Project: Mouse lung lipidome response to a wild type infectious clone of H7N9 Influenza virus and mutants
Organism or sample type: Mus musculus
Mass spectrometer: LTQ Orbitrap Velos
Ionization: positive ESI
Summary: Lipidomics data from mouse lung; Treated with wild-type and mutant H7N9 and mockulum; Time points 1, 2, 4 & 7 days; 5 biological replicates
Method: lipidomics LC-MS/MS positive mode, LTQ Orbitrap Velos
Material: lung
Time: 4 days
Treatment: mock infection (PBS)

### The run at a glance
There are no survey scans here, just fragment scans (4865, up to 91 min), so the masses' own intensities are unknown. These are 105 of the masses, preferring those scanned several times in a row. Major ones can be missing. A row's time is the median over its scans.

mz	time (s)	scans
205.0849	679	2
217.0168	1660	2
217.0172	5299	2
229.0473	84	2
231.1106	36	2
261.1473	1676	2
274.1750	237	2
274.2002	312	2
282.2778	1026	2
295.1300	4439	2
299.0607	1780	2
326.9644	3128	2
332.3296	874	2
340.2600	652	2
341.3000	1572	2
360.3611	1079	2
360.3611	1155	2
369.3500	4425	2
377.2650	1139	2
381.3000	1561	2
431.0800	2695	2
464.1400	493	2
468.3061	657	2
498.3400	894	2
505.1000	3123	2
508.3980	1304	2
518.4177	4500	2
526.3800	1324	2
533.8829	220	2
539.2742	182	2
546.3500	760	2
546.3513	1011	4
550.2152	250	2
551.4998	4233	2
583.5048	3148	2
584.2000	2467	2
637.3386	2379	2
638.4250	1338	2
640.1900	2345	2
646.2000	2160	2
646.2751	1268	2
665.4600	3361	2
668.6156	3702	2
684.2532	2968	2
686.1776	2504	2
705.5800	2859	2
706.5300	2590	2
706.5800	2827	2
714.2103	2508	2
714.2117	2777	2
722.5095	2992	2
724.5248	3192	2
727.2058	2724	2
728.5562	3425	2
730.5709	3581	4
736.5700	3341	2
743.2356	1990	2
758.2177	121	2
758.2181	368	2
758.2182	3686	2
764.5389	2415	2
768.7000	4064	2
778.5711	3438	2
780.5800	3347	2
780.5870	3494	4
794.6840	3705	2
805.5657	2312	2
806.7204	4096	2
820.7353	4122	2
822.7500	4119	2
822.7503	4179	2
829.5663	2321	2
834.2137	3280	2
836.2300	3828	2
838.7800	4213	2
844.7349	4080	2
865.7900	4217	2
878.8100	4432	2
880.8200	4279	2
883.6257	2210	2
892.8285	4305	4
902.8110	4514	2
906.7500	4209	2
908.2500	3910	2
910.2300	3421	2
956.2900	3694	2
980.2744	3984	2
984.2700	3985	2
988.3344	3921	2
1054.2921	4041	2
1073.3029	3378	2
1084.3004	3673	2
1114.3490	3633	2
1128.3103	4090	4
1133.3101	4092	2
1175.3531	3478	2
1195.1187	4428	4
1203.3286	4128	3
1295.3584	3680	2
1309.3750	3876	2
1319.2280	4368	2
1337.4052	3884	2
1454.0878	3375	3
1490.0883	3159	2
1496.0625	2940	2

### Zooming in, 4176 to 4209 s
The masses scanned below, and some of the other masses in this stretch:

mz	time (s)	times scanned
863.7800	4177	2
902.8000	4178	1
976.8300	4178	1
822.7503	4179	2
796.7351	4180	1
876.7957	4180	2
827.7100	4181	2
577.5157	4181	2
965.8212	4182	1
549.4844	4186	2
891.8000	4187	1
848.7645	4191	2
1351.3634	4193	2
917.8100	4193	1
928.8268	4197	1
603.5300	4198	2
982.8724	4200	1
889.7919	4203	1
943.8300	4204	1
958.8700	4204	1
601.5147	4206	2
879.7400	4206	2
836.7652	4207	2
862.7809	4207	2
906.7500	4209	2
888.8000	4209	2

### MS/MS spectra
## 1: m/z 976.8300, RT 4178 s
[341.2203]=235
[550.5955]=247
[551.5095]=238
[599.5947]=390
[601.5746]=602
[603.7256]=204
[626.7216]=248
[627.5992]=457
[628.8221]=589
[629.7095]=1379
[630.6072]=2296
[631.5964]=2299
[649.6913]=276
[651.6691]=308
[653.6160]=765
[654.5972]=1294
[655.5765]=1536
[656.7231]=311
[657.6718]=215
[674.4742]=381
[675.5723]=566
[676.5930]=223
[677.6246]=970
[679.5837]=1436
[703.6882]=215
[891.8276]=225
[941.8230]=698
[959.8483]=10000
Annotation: Ion formula probably C63H110NO6+.

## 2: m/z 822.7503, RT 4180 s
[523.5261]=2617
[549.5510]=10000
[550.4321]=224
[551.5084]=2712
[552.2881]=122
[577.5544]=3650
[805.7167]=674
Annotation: The ion is C51H100NO6+. This scan alone may not settle the call.

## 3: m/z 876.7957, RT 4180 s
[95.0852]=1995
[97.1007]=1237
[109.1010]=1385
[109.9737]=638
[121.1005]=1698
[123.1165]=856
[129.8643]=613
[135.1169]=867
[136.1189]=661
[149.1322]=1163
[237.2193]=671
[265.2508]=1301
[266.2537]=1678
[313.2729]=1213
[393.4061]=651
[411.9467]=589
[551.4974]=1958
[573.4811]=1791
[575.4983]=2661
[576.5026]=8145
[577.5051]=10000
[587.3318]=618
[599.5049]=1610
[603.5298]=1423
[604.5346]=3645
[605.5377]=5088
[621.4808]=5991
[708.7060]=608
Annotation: Ion formula probably C55H106NO6+.

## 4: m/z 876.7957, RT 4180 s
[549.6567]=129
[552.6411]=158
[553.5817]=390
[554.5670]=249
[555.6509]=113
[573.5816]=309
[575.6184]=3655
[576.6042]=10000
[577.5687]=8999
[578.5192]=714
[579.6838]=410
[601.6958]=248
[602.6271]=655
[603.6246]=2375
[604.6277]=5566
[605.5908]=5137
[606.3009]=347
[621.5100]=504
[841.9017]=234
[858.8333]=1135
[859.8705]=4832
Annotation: Ion formula probably C55H106NO6+. This scan alone may not settle the call.

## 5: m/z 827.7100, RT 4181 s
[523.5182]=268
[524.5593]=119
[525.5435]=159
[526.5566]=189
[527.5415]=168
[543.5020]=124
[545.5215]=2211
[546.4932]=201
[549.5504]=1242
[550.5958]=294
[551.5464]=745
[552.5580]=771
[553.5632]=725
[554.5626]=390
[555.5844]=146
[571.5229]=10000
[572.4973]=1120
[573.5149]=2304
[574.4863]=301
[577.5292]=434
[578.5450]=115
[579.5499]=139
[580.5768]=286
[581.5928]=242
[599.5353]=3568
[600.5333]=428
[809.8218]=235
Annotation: The ion is C51H96NaO6+. This scan alone may not settle the call.

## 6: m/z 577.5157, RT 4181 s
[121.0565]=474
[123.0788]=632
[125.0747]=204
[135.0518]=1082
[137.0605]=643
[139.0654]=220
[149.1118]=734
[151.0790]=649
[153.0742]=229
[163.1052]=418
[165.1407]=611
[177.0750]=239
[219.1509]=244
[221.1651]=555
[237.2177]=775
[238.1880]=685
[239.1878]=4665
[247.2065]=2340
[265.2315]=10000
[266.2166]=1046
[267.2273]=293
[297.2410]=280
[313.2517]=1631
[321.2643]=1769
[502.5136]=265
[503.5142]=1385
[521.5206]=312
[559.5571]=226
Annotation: The ion is C37H69O4+. This scan alone may not settle the call.

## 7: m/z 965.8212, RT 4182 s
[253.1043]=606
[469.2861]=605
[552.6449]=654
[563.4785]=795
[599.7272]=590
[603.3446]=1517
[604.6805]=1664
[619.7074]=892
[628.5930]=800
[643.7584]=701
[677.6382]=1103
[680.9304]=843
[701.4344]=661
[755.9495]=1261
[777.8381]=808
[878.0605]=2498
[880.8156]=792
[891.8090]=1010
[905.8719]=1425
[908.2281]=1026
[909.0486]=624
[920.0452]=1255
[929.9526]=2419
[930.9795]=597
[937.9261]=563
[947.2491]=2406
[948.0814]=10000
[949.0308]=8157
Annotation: Ion formula probably C61H109N2O6+. Another ion of the same compound would help confirm this.

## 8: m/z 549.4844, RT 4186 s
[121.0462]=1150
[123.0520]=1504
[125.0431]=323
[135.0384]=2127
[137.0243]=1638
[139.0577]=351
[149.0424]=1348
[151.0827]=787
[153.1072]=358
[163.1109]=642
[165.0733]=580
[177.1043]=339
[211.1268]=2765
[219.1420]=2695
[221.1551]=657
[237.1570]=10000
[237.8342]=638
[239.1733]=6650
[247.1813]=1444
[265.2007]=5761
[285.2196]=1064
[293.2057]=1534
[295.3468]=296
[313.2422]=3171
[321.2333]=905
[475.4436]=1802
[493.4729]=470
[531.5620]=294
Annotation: The ion is C35H65O4+. This scan alone may not settle the call. Much of the strong signal is not assigned to this ion.

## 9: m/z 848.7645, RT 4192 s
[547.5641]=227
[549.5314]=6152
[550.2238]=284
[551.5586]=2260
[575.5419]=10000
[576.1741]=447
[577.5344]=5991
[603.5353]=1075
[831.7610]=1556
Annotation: The ion is C53H102NO6+. This scan alone may not settle the call.

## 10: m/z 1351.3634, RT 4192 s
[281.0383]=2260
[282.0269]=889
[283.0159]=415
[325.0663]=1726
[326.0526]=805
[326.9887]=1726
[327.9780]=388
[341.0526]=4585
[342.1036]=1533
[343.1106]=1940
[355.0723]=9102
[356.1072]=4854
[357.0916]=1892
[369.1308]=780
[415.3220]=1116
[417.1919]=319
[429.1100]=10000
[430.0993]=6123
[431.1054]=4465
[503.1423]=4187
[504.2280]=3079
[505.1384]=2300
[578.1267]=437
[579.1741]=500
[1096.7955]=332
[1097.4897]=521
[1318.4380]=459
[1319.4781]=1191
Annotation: Likely siloxane background ion. This scan alone may not settle the call.

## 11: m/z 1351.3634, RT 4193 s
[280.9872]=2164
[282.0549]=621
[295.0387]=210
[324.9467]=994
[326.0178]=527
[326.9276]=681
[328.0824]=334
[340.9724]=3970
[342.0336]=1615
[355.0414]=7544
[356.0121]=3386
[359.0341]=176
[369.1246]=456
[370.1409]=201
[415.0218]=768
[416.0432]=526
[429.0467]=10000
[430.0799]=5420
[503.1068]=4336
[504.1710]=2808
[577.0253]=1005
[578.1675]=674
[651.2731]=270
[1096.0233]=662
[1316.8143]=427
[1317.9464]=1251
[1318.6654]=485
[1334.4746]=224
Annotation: Likely siloxane background ion. This scan alone may not settle the call.

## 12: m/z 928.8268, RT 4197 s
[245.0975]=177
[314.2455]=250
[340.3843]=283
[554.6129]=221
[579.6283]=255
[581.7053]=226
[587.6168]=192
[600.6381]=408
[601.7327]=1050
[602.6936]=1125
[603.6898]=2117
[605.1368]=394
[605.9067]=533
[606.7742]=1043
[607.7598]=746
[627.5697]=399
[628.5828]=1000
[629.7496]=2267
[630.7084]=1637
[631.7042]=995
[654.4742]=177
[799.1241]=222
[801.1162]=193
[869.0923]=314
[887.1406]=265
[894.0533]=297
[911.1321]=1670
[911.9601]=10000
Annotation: Ion formula probably C59H110NO6+. Much of the strong signal is not assigned to this ion.

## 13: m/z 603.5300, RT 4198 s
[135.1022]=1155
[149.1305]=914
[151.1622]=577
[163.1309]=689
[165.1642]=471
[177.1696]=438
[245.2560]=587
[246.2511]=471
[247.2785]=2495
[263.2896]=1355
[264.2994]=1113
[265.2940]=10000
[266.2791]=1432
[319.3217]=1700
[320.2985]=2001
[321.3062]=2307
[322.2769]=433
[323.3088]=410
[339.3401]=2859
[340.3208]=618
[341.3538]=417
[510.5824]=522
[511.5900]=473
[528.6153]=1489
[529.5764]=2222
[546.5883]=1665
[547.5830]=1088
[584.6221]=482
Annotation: The ion is C39H71O4+. This scan alone may not settle the call. Much of the strong signal is not assigned to this ion.

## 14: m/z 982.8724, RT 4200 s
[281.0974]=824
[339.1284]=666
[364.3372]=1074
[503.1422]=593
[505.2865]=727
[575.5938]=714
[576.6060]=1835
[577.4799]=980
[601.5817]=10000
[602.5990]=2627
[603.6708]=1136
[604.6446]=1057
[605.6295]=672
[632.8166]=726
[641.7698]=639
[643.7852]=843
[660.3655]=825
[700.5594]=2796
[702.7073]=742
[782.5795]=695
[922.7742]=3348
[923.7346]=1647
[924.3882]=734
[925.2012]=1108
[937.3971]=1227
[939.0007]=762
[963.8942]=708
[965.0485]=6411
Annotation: Ion formula probably C63H116NO6+.

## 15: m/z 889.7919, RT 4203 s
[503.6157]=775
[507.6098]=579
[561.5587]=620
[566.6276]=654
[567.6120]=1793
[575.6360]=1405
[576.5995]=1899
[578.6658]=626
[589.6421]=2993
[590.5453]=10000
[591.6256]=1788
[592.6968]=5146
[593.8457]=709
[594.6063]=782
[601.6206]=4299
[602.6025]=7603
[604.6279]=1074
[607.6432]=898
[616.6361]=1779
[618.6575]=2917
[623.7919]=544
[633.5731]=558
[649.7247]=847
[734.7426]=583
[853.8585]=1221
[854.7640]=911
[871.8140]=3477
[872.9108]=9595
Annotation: Ion formula probably C55H105N2O6+. Another ion of the same compound would help confirm this.

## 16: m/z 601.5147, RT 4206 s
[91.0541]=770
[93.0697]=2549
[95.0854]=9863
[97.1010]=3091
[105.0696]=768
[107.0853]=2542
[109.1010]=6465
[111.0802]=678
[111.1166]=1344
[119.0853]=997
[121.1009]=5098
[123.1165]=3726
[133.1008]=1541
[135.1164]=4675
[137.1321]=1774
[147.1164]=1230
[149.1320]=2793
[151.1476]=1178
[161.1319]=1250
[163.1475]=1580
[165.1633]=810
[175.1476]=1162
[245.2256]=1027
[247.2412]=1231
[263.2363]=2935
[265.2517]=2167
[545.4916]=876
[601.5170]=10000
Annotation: Likely formula C39H70O5 ([M+H-H2O]+, ion C39H69O4+).
Assigned peaks: 91.0541 C7H7+; 93.0697 C7H9+; 95.0854 C7H11+; 97.1010 C7H13+; 105.0696 C8H9+; 107.0853 C8H11+; 109.1010 C8H13+; 111.0802 C7H11O+; 111.1166 C8H15+; 119.0853 C9H11+; 121.1009 C9H13+; 123.1165 C9H15+; 133.1008 C10H13+; 135.1164 C10H15+; 137.1321 C10H17+; 147.1164 C11H15+; 149.1320 C11H17+; 151.1476 C11H19+; 161.1319 C12H17+; 163.1475 C12H19+; 165.1633 C12H21+; 175.1476 C13H19+; 245.2256 C18H29+; 247.2412 C18H31+; 263.2363 C18H31O+; 265.2517 C18H33O+; 545.4916 C36H65O3+ (C3H4O lost); 601.5170 precursor

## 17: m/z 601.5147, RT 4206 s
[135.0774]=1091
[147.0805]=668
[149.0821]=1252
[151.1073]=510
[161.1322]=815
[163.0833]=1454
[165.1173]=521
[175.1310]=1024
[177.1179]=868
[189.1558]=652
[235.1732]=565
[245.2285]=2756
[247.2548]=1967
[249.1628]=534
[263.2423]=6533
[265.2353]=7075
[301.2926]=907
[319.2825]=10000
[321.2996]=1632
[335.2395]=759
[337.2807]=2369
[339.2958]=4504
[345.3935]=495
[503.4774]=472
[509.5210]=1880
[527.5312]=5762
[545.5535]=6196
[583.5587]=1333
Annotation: Ion formula probably C39H69O4+. This scan alone may not settle the call. Much of the strong signal is not assigned to this ion.

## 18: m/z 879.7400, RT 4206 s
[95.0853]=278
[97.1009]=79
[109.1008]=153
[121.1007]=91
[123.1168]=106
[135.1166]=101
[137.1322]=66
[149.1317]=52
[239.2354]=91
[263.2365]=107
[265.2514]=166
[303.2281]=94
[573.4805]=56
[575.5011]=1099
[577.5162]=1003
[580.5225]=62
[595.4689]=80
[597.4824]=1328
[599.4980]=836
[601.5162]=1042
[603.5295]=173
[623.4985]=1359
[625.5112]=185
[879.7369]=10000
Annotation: Likely formula C55H100O6 ([M+Na]+, ion C55H100NaO6+).
Assigned peaks: 95.0853 C7H11+; 97.1009 C7H13+; 109.1008 C8H13+; 121.1007 C9H13+; 123.1168 C9H15+; 135.1166 C10H15+; 137.1322 C10H17+; 239.2354 C16H31O+; 263.2365 C18H31O+; 265.2514 C18H33O+; 303.2281 C18H32NaO2+; 595.4689 C37H64NaO4+; 597.4824 C37H66NaO4+; 599.4980 C37H68NaO4+; 603.5295 C37H72NaO4+; 623.4985 C39H68NaO4+; 879.7369 precursor

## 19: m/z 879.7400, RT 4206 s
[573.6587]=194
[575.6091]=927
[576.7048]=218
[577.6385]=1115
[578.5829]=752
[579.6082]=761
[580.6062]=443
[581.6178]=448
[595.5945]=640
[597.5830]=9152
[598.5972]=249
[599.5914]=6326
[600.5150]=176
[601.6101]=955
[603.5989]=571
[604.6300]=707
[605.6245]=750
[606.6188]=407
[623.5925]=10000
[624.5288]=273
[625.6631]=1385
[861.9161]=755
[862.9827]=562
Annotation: Ion formula probably C57H99O6+.

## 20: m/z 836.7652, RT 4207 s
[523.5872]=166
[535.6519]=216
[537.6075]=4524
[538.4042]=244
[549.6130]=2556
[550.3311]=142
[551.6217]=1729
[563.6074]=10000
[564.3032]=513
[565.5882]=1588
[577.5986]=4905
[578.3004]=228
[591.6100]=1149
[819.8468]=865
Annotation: The ion is C52H102NO6+. This scan alone may not settle the call.

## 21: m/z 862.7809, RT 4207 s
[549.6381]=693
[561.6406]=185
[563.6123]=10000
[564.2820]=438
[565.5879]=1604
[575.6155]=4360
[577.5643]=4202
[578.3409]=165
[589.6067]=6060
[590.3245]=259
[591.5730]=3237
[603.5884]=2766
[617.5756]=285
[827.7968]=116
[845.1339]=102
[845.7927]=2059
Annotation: Ion formula probably C54H104NO6+.

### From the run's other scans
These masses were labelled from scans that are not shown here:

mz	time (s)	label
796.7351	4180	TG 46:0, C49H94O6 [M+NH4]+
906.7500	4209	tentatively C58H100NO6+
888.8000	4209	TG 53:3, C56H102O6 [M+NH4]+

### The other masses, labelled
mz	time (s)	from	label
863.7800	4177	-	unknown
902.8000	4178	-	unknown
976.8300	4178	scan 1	tentatively C63H110NO6+
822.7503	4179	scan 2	probably C51H100NO6+
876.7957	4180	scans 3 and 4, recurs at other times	tentatively C55H106NO6+ (perhaps background, or a peak's tail)
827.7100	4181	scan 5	probably C51H96NaO6+
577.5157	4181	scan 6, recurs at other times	probably C37H69O4+ (perhaps background, or a peak's tail)
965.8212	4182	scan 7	tentatively C61H109N2O6+
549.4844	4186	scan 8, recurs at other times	probably C35H65O4+ (the spectrum may be mixed) (perhaps background, or a peak's tail)
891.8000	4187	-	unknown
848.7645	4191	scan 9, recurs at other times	probably C53H102NO6+ (perhaps background, or a peak's tail)
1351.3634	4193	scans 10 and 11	probably a siloxane background ion
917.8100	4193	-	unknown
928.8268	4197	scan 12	tentatively C59H110NO6+ (the spectrum may be mixed)
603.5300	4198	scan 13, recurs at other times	probably C39H71O4+ (the spectrum may be mixed) (perhaps background, or a peak's tail)
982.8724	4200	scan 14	tentatively C63H116NO6+
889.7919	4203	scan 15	tentatively C55H105N2O6+
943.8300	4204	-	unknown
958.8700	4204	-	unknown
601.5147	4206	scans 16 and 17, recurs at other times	probably C39H70O5 [M+H-H2O]+ (perhaps background, or a peak's tail)
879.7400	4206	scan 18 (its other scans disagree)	probably C55H100O6 [M+Na]+
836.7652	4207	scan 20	probably C52H102NO6+
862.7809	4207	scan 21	tentatively C54H104NO6+